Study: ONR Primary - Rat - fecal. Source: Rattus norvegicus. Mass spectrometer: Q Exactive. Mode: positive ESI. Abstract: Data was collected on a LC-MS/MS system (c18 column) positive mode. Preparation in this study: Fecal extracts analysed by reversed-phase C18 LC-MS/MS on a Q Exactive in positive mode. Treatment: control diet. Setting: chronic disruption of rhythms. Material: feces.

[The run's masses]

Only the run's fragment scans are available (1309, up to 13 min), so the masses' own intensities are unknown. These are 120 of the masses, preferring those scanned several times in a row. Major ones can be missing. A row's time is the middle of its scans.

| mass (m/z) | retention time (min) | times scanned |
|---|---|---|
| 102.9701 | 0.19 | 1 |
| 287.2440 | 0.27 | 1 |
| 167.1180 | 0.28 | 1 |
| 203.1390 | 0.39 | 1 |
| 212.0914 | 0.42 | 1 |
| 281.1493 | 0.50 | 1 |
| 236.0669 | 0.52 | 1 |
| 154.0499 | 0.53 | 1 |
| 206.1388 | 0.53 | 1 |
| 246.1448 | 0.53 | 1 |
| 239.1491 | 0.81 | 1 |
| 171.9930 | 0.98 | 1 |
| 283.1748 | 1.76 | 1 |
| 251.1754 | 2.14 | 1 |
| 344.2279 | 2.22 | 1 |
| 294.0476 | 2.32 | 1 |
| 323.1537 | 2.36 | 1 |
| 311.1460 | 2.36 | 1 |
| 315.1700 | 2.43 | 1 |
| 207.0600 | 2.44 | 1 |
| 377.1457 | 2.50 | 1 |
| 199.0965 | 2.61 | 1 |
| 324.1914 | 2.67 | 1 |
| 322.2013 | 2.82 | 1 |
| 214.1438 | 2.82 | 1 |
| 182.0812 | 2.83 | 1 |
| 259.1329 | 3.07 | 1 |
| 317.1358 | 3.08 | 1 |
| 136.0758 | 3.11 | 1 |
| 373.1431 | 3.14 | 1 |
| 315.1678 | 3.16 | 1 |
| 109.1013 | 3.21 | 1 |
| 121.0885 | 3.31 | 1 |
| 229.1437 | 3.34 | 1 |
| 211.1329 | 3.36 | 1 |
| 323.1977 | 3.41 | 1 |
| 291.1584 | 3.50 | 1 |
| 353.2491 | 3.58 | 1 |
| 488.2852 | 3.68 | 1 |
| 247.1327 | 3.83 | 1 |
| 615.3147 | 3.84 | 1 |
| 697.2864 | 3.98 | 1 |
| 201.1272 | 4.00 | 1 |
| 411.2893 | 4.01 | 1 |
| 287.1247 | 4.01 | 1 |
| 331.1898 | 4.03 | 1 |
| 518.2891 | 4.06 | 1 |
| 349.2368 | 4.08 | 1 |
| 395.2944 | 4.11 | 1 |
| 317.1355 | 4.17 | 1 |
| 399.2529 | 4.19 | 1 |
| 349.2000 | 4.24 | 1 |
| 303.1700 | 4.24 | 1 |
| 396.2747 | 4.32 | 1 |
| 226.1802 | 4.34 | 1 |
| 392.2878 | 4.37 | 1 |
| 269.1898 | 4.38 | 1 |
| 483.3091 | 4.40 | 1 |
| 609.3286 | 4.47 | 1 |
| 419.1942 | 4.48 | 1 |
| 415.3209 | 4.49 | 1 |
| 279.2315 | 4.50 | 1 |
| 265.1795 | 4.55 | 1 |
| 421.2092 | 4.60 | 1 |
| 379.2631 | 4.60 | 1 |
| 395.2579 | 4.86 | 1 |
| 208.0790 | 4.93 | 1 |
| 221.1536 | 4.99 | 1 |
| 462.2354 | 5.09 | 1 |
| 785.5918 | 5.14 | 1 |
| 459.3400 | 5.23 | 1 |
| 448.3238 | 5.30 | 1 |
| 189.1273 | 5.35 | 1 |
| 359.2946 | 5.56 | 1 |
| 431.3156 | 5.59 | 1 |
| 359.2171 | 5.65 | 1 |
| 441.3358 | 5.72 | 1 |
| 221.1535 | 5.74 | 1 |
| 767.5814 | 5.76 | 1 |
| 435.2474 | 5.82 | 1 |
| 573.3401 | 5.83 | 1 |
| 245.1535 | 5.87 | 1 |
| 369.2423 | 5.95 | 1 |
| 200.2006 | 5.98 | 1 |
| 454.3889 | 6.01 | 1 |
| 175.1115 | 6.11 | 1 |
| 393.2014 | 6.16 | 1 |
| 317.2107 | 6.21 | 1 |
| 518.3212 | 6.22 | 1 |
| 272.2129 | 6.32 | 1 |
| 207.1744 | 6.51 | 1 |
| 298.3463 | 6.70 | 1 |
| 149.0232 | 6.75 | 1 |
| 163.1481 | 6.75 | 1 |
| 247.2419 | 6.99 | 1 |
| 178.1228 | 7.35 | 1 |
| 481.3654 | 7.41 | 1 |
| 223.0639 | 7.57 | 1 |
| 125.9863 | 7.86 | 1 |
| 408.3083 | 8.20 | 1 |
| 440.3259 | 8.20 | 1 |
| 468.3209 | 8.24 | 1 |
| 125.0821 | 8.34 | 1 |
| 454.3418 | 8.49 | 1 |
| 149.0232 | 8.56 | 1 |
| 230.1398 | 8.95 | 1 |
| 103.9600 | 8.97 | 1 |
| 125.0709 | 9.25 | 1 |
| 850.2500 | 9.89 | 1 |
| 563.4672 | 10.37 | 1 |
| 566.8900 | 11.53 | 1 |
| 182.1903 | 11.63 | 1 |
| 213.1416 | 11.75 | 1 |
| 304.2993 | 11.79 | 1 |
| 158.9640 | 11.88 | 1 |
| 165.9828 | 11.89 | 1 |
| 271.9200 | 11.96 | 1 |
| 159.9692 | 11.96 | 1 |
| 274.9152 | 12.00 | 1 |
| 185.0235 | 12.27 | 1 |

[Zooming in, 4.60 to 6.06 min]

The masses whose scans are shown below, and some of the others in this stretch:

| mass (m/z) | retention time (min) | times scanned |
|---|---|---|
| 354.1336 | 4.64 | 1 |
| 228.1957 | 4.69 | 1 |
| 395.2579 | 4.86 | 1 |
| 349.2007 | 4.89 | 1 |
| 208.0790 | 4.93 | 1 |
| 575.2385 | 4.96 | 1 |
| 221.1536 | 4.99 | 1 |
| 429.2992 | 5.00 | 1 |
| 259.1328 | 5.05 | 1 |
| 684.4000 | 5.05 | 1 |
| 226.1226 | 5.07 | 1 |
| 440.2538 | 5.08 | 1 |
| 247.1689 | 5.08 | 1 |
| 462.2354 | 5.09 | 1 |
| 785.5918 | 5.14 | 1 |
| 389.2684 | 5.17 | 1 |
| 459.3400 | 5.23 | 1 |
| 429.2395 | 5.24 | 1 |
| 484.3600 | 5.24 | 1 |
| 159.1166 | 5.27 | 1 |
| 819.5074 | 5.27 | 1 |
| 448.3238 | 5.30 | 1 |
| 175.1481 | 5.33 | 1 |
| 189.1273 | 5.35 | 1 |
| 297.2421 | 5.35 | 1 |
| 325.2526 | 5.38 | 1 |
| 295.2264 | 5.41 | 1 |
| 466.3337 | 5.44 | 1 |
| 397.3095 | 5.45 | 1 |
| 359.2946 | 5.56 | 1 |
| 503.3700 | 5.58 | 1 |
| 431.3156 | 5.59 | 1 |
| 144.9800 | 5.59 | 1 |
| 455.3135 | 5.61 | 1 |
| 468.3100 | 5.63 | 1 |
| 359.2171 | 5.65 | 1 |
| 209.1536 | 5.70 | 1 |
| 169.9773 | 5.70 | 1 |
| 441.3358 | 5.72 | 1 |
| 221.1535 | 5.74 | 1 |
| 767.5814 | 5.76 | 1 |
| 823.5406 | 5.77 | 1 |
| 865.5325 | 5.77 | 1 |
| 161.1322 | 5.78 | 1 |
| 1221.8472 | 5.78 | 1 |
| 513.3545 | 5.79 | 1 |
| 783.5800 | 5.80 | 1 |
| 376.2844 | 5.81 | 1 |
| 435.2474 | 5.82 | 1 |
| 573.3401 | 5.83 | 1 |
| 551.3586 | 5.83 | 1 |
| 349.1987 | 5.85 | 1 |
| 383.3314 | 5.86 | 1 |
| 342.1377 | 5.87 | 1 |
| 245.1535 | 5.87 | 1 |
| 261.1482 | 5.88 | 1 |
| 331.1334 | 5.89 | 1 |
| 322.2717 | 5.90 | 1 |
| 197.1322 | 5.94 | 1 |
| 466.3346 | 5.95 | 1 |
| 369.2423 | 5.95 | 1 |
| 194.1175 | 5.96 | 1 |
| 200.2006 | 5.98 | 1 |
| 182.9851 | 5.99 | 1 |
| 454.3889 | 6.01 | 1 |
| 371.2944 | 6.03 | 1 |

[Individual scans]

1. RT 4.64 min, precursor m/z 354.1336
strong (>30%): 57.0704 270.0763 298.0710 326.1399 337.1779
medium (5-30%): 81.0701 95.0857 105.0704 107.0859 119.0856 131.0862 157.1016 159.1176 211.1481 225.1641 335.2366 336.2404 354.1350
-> Composition C20H20NO5+; not identified further.
Peak formulas, by exact mass:
57.0704 C4H9+
81.0701 C6H9+
95.0857 C7H11+
105.0704 C8H9+
107.0859 C8H11+
119.0856 C9H11+
131.0862 C10H11+
157.1016 C12H13+ loss of C8H7NO5
159.1176 C12H15+ loss of C8H5NO5
270.0763 C15H12NO4+ loss of C5H8O
298.0710 C16H12NO5+ loss of C4H8
326.1399 C19H20NO4+ loss of CO
354.1350 C20H20NO5+ precursor

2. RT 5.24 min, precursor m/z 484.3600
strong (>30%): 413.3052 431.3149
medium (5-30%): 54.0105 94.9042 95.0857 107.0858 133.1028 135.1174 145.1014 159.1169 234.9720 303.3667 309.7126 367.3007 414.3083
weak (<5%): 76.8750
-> Ion C27H50NO6+, likely [M+NH4]+ of C27H46O6; structure open.
Structure candidates for C27H46O6 [M+NH4]+, most likely first:
CC(CCC(O)C(C)C(=O)O)C1CCC2C3C(O)CC4CC(O)CCC4(C)C3CC(O)C12C (0.17)
CC(CCCC(C)(O)C(=O)O)C1CCC2C3C(O)CC4CC(O)CCC4(C)C3CC(O)C12C (0.09)
CC(CCCC(C)C1CCC2C3C(O)CC4CC(O)C(O)CC4(C)C3CC(O)C12C)C(=O)O (0.05)
CC(CC(O)CC(C)C1CCC2C3C(O)CC4CC(O)CCC4(C)C3CC(O)C12C)C(=O)O (0.04)
CC(CCC(O)C(C)C(=O)O)C1C(O)CC2C3C(O)CC4CC(O)CCC4(C)C3CCC21C (0.03)
none of these (0.62)
Peak formulas, by exact mass:
95.0857 C7H11+
107.0858 C8H11+
135.1174 C10H15+
145.1014 C11H13+
159.1169 C12H15+
367.3007 C26H39O+
413.3052 C27H41O3+
431.3149 C27H43O4+ loss of 2 H2O + NH3

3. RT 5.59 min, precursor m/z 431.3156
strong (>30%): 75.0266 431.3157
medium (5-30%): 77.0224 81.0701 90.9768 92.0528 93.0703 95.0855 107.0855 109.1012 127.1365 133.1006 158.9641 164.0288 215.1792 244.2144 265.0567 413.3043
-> Composition C27H43O4+; not identified further. This scan alone may not settle the call. Some main peaks are unassigned, so the spectrum may be mixed.

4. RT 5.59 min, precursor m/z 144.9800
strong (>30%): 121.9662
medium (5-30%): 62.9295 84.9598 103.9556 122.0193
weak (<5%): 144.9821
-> Reads as inorganic or metal-containing ion.

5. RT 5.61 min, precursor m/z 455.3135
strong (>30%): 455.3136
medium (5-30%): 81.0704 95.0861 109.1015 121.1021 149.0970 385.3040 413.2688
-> Ion C27H44NaO4+, likely [M+Na]+ of C27H44O4; structure open.
Peak formulas, by exact mass:
81.0704 C6H9+
95.0861 C7H11+
109.1015 C8H13+
121.1021 C9H13+
149.0970 C10H13O+
455.3136 C27H44NaO4+ precursor

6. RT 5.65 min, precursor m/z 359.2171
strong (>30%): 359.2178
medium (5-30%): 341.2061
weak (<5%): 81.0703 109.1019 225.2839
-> Best ion formula, uncertain: C17H31N2O6+.
Structure candidates for C17H30N2O6 [M+H]+, most likely first:
CC1NC(CNC(=O)CC2(CC(=O)O)CCCCC2)C(O)C(O)C1O (0.27)
CCC12CN3CC(CC)(CN(C1)C3C(O)C(O)C(O)C(O)CO)C2=O (0.06)
COC(C(=O)NC1CCCNC1=O)C(O)C(O)C(O)C=CC(C)(C)C (0.05)
none of these (0.62)
Peak formulas, by exact mass:
81.0703 C6H9+
109.1019 C8H13+
341.2061 C17H29N2O5+ loss of H2O
359.2178 C17H31N2O6+ precursor

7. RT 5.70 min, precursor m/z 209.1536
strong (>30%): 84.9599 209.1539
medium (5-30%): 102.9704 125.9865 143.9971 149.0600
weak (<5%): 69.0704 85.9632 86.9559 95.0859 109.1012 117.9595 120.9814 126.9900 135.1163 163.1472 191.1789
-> Best ion formula, uncertain: C13H21O2+. This spectrum alone may not be enough to confirm it. Some main peaks are unassigned, so the spectrum may be mixed.

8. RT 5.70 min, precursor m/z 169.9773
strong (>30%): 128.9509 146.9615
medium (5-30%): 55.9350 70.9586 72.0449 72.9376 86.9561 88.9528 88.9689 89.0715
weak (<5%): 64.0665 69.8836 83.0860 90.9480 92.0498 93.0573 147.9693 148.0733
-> Reads as inorganic or metal-containing ion.

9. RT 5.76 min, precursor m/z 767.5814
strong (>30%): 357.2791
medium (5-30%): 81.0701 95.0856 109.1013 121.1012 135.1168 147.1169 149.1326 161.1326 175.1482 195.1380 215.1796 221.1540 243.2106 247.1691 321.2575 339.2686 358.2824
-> Tentatively CC(CCC(=O)OC1CCC2(C)C(CCC3C2CC(O)C2(C)C(C(C)CCC(=O)O)CCC32)C1)C1CCC2C3CCC4CC(O)CCC4(C)C3CC(O)C12C or a related isomer (C48H78O7, [M+H]+).
Peak formulas, by exact mass:
81.0701 C6H9+
95.0856 C7H11+
109.1013 C8H13+
121.1012 C9H13+
135.1168 C10H15+
147.1169 C11H15+
149.1326 C11H17+
161.1326 C12H17+
175.1482 C13H19+
195.1380 C12H19O2+
215.1796 C16H23+
221.1540 C14H21O2+
243.2106 C18H27+
247.1691 C16H23O2+
321.2575 C24H33+
339.2686 C24H35O+
357.2791 C24H37O2+

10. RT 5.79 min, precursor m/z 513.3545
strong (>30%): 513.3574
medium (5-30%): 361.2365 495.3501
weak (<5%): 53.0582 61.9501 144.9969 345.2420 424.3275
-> Best ion formula, uncertain: C30H50NaO5+.

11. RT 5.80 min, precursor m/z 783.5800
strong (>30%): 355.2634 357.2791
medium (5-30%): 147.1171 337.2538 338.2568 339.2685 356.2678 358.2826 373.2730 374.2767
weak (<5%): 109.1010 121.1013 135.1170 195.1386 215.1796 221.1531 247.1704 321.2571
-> Best ion formula, uncertain: C48H79O8+.
Structure candidates for C48H78O8 [M+H]+, most likely first:
CC(CCC(=O)O)C1CCC2C3C(O)CC4CC(OC(=O)CCC(C)C5CCC6C7C(O)CC8CC(O)CCC8(C)C7CC(O)C56C)CCC4(C)C3CCC12C (0.08)
CC(CCC(=O)OC1CCC2(C)C(C1)CC(O)C1C2CC(O)C2(C)C(C(C)CCC(=O)O)CCC12)C1CCC2C3CCC4CC(O)CCC4(C)C3CC(O)C12C (0.03)
none of these (0.89)
Peak formulas, by exact mass:
147.1171 C11H15+
195.1386 C12H19O2+
215.1796 C16H23+
247.1704 C16H23O2+
321.2571 C24H33+
337.2538 C24H33O+
339.2685 C24H35O+
355.2634 C24H35O2+
357.2791 C24H37O2+
373.2730 C24H37O3+

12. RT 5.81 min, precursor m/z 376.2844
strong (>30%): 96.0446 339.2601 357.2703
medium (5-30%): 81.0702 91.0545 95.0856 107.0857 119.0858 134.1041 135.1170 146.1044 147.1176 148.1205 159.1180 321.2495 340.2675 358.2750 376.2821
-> Best ion formula, uncertain: C23H38NO3+.

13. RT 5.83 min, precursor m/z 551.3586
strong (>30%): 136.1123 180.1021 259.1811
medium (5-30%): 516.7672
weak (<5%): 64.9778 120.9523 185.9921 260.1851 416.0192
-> Low-mass fragments fit 136.1123 C9H14N+. Tentative formulas, best first: C32H47N4O4+ 0.08.

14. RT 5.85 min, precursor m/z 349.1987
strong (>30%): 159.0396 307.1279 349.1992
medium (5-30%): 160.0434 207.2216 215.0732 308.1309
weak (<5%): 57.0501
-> Composition C18H30NaO5+; not identified further. This ion alone may not settle the call. Some main peaks are unassigned, so the spectrum may be mixed.

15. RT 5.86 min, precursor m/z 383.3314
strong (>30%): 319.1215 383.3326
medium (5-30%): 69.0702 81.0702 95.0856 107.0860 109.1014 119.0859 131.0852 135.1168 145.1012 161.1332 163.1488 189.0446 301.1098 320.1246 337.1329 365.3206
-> Composition C27H43O+; not identified further. Some main peaks are unassigned, so the spectrum may be mixed.

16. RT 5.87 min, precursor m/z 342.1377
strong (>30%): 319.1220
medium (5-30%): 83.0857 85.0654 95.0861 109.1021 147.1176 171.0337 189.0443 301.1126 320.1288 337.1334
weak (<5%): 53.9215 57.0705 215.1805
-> Low-mass fragments fit 147.1176 C11H15+, 95.0861 C7H11+, 85.0654 C5H9O+, 83.0857 C6H11+.

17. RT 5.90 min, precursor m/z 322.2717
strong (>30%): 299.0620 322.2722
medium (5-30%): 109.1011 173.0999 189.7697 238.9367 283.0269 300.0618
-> Reads as siloxane background ion.

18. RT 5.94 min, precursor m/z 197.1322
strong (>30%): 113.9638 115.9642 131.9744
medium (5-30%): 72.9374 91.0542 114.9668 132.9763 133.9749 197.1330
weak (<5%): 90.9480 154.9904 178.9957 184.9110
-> Best ion formula, uncertain: C15H17+. This scan alone may not settle the call. Some main peaks are unassigned, so the spectrum may be mixed.

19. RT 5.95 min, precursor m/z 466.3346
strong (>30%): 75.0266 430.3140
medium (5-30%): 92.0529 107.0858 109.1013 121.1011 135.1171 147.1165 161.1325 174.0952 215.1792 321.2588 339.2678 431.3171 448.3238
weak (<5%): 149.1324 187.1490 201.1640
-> Tentatively CSCCNC(=O)CCC(C)C1CCC2C3CCC4CC(O)CCC4(C)C3CC(O)C12C or a related isomer (C27H47NO3S, [M+H]+).
Structure candidates for C27H47NO3S [M+H]+, most likely first:
CSCCNC(=O)CCC(C)C1CCC2C3CCC4CC(O)CCC4(C)C3CC(O)C12C (0.30)
CSCCNC(=O)CCC(C)C1CCC2C3C(O)CC4CC(O)CCC4(C)C3CCC12C (0.19)
none of these (0.51)
Peak formulas, by exact mass:
75.0266 C3H7S+
92.0529 C3H10NS+
107.0858 C8H11+
109.1013 C8H13+
121.1011 C9H13+
135.1171 C10H15+
147.1165 C11H15+
161.1325 C12H17+
174.0952 C8H16NOS+
215.1792 C16H23+
321.2588 C24H33+
339.2678 C24H35O+
430.3140 C27H44NOS+ loss of 2 H2O
448.3238 C27H46NO2S+ loss of H2O

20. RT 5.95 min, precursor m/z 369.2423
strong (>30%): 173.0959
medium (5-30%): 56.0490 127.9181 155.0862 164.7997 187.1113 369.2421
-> Best ion formula, uncertain: C24H33O3+.
Peak formulas, by exact mass:
155.0862 C12H11+
173.0959 C12H13O+ loss of C12H20O2
187.1113 C13H15O+ loss of C11H18O2
369.2421 C24H33O3+ precursor

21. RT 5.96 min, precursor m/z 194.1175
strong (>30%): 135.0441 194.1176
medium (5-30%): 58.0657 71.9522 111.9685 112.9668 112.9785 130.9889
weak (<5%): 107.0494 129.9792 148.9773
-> Ion C11H16NO2+, likely [M]+ of C11H16NO2; structure open.
Structure candidates for C11H16NO2 [M]+, most likely first:
(4-carboxyphenyl)methyl-trimethylazanium, C[N+](C)(C)Cc1ccc(C(=O)O)cc1 (0.48)
(3-carboxyphenyl)methyl-trimethylazanium, C[N+](C)(C)Cc1cccc(C(=O)O)c1 (0.03)
none of these (0.49)
Peak formulas, by exact mass:
58.0657 C3H8N+ loss of C8H8O2
107.0494 C7H7O+ loss of C4H9NO
135.0441 C8H7O2+ loss of C3H9N
194.1176 C11H16NO2+ precursor

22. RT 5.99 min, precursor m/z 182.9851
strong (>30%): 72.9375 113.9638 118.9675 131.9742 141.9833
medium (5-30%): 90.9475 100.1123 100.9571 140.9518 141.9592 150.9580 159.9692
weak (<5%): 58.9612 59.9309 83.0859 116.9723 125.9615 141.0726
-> Reads as inorganic or metal-containing ion.

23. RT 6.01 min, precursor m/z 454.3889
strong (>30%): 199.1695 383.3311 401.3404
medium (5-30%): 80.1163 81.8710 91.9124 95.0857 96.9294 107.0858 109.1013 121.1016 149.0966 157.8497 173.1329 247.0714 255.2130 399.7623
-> Tentatively 5beta-cholestane-3alpha,7alpha,12alpha,26-tetrol, CC(CO)CCCC(C)C1CCC2C3C(O)CC4CC(O)CCC4(C)C3CC(O)C12C or a related isomer (C27H48O4, [M+NH4]+).
Structure candidates for C27H48O4 [M+NH4]+, most likely first:
5beta-cholestane-3alpha,7alpha,12alpha,26-tetrol, CC(CO)CCCC(C)C1CCC2C3C(O)CC4CC(O)CCC4(C)C3CC(O)C12C (0.15)
5beta-Cholestane-3alpha,7alpha,12alpha,23-tetrol, CC(C)CC(O)CC(C)C1CCC2C3C(O)CC4CC(O)CCC4(C)C3CC(O)C12C (0.06)
5beta-cholestane-3alpha,7alpha,12alpha,24-tetrol, CC(C)C(O)CCC(C)C1CCC2C3C(O)CC4CC(O)CCC4(C)C3CC(O)C12C (0.05)
CCC1C(O)C2C(CC(O)C3(C)C(C(C)CC(C)CO)CCC23)C2(C)CCC(O)CC12 (0.04)
Cholestane-3,7,12,25-tetrol, CC(CCCC(C)(C)O)C1CCC2C3C(O)CC4CC(O)CCC4(C)C3CC(O)C12C (0.03)
none of these (0.67)
Peak formulas, by exact mass:
95.0857 C7H11+
107.0858 C8H11+
109.1013 C8H13+
121.1016 C9H13+
149.0966 C10H13O+
173.1329 C13H17+
199.1695 C12H23O2+
383.3311 C27H43O+
401.3404 C27H45O2+ loss of 2 H2O + NH3

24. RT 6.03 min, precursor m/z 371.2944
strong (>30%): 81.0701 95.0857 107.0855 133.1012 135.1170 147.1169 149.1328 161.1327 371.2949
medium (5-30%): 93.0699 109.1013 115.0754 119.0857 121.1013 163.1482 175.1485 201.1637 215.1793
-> Likely Methyl Deoxycholate, COC(=O)CCC(C)C1CCC2C3CCC4CC(O)CCC4(C)C3CC(O)C12C or a close isomer (C25H42O4, [M+H-2H2O]+). Likely class: Steroids and steroid derivatives.
Structure candidates, most likely first:
Methyl Deoxycholate, COC(=O)CCC(C)C1CCC2C3CCC4CC(O)CCC4(C)C3CC(O)C12C as [M+H-2H2O]+ (0.27)
COC(=O)CCC(C)C1CCC2C3C(O)CC4CC(O)CCC4(C)C3CCC12C as [M+H-2H2O]+ (0.06)
COC(=O)CCC(C)C1CCC2C3CCC4C=CCCC4(C)C3CC(O)C12C as [M+H-H2O]+ (0.05)
COC(=O)CCC(C)C1CCC2C3CCC4CC(O)CCC4(C)C3C(O)CC12C as [M+H-2H2O]+ (0.05)
CC(CCC(=O)O)C1(C)CCC2C3C(O)CC4CC(O)CCC4(C)C3CCC21C as [M+H-2H2O]+ (0.03)
none of these (0.54)
Peak formulas, by exact mass:
81.0701 C6H9+
93.0699 C7H9+
95.0857 C7H11+
107.0855 C8H11+
109.1013 C8H13+
115.0754 C6H11O2+
119.0857 C9H11+
121.1013 C9H13+
133.1012 C10H13+
135.1170 C10H15+
147.1169 C11H15+
149.1328 C11H17+
161.1327 C12H17+
163.1482 C12H19+
175.1485 C13H19+ loss of C12H20O2
201.1637 C15H21+ loss of C10H18O2
215.1793 C16H23+ loss of C9H16O2
371.2949 C25H39O2+ precursor

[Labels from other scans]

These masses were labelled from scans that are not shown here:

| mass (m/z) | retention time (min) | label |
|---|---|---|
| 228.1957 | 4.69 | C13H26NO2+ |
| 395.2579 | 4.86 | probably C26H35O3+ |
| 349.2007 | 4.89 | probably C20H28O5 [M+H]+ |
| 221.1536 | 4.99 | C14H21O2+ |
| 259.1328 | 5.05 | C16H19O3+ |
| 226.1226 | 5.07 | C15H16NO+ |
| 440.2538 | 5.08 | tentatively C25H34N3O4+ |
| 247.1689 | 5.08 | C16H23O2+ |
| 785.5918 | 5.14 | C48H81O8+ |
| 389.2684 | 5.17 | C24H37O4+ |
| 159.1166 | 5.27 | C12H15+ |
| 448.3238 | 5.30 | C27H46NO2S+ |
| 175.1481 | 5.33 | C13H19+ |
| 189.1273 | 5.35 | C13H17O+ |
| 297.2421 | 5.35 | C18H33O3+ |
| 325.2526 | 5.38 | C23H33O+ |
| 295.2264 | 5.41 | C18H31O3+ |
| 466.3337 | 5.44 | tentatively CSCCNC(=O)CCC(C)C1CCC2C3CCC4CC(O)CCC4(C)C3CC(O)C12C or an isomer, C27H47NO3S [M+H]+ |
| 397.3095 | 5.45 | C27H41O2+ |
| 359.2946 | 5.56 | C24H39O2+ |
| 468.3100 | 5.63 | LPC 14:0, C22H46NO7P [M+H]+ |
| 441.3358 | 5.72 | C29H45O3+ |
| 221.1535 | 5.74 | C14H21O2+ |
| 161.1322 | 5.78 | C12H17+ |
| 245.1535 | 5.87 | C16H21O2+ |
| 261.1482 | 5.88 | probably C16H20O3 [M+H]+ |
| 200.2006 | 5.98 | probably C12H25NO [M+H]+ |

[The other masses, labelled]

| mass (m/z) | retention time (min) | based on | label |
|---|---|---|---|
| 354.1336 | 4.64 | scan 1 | C20H20NO5+ |
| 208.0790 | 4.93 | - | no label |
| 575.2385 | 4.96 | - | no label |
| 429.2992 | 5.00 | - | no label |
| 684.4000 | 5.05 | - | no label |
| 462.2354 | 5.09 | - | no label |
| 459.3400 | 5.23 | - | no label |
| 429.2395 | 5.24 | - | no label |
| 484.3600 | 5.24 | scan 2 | probably C27H46O6 [M+NH4]+ |
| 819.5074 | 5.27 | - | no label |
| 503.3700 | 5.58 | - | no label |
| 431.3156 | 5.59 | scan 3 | probably C27H43O4+ (the spectrum may be mixed) |
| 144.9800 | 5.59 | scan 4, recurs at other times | probably an inorganic or metal-containing ion (perhaps background, or a peak's tail) |
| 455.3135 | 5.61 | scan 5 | probably C27H44O4 [M+Na]+ |
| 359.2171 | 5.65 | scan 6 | tentatively C17H31N2O6+ |
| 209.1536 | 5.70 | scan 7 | tentatively C13H21O2+ (the spectrum may be mixed) |
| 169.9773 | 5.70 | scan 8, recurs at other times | probably an inorganic or metal-containing ion (perhaps background, or a peak's tail) |
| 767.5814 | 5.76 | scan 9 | tentatively CC(CCC(=O)OC1CCC2(C)C(CCC3C2CC(O)C2(C)C(C(C)CCC(=O)O)CCC32)C1)C1CCC2C3CCC4CC(O)CCC4(C)C3CC(O)C12C or an isomer, C48H78O7 [M+H]+ |
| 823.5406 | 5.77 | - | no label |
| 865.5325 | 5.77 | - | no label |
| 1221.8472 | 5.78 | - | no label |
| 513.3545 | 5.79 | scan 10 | tentatively C30H50NaO5+ |
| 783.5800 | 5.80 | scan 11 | tentatively C48H79O8+ |
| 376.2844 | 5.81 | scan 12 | tentatively C23H38NO3+ |
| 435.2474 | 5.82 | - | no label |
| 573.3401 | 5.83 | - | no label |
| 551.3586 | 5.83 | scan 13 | no label |
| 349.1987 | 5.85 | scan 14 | probably C18H30NaO5+ (the spectrum may be mixed) |
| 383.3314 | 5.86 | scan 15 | probably C27H43O+ (the spectrum may be mixed) |
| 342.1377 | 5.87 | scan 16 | no label |
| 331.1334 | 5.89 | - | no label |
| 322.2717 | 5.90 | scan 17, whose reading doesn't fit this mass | no label |
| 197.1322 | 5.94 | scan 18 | tentatively C15H17+ (the spectrum may be mixed) |
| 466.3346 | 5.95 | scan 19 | tentatively CSCCNC(=O)CCC(C)C1CCC2C3CCC4CC(O)CCC4(C)C3CC(O)C12C or an isomer, C27H47NO3S [M+H]+ |
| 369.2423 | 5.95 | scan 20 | tentatively C24H33O3+ |
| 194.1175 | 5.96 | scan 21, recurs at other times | probably C11H16NO2 [M]+ (perhaps background, or a peak's tail) |
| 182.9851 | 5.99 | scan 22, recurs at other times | probably an inorganic or metal-containing ion (perhaps background, or a peak's tail) |
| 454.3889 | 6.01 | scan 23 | tentatively 5beta-cholestane-3alpha,7alpha,12alpha,26-tetrol or an isomer, C27H48O4 [M+NH4]+ |
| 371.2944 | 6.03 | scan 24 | likely Methyl Deoxycholate or an isomer, C25H42O4 [M+H-2H2O]+ |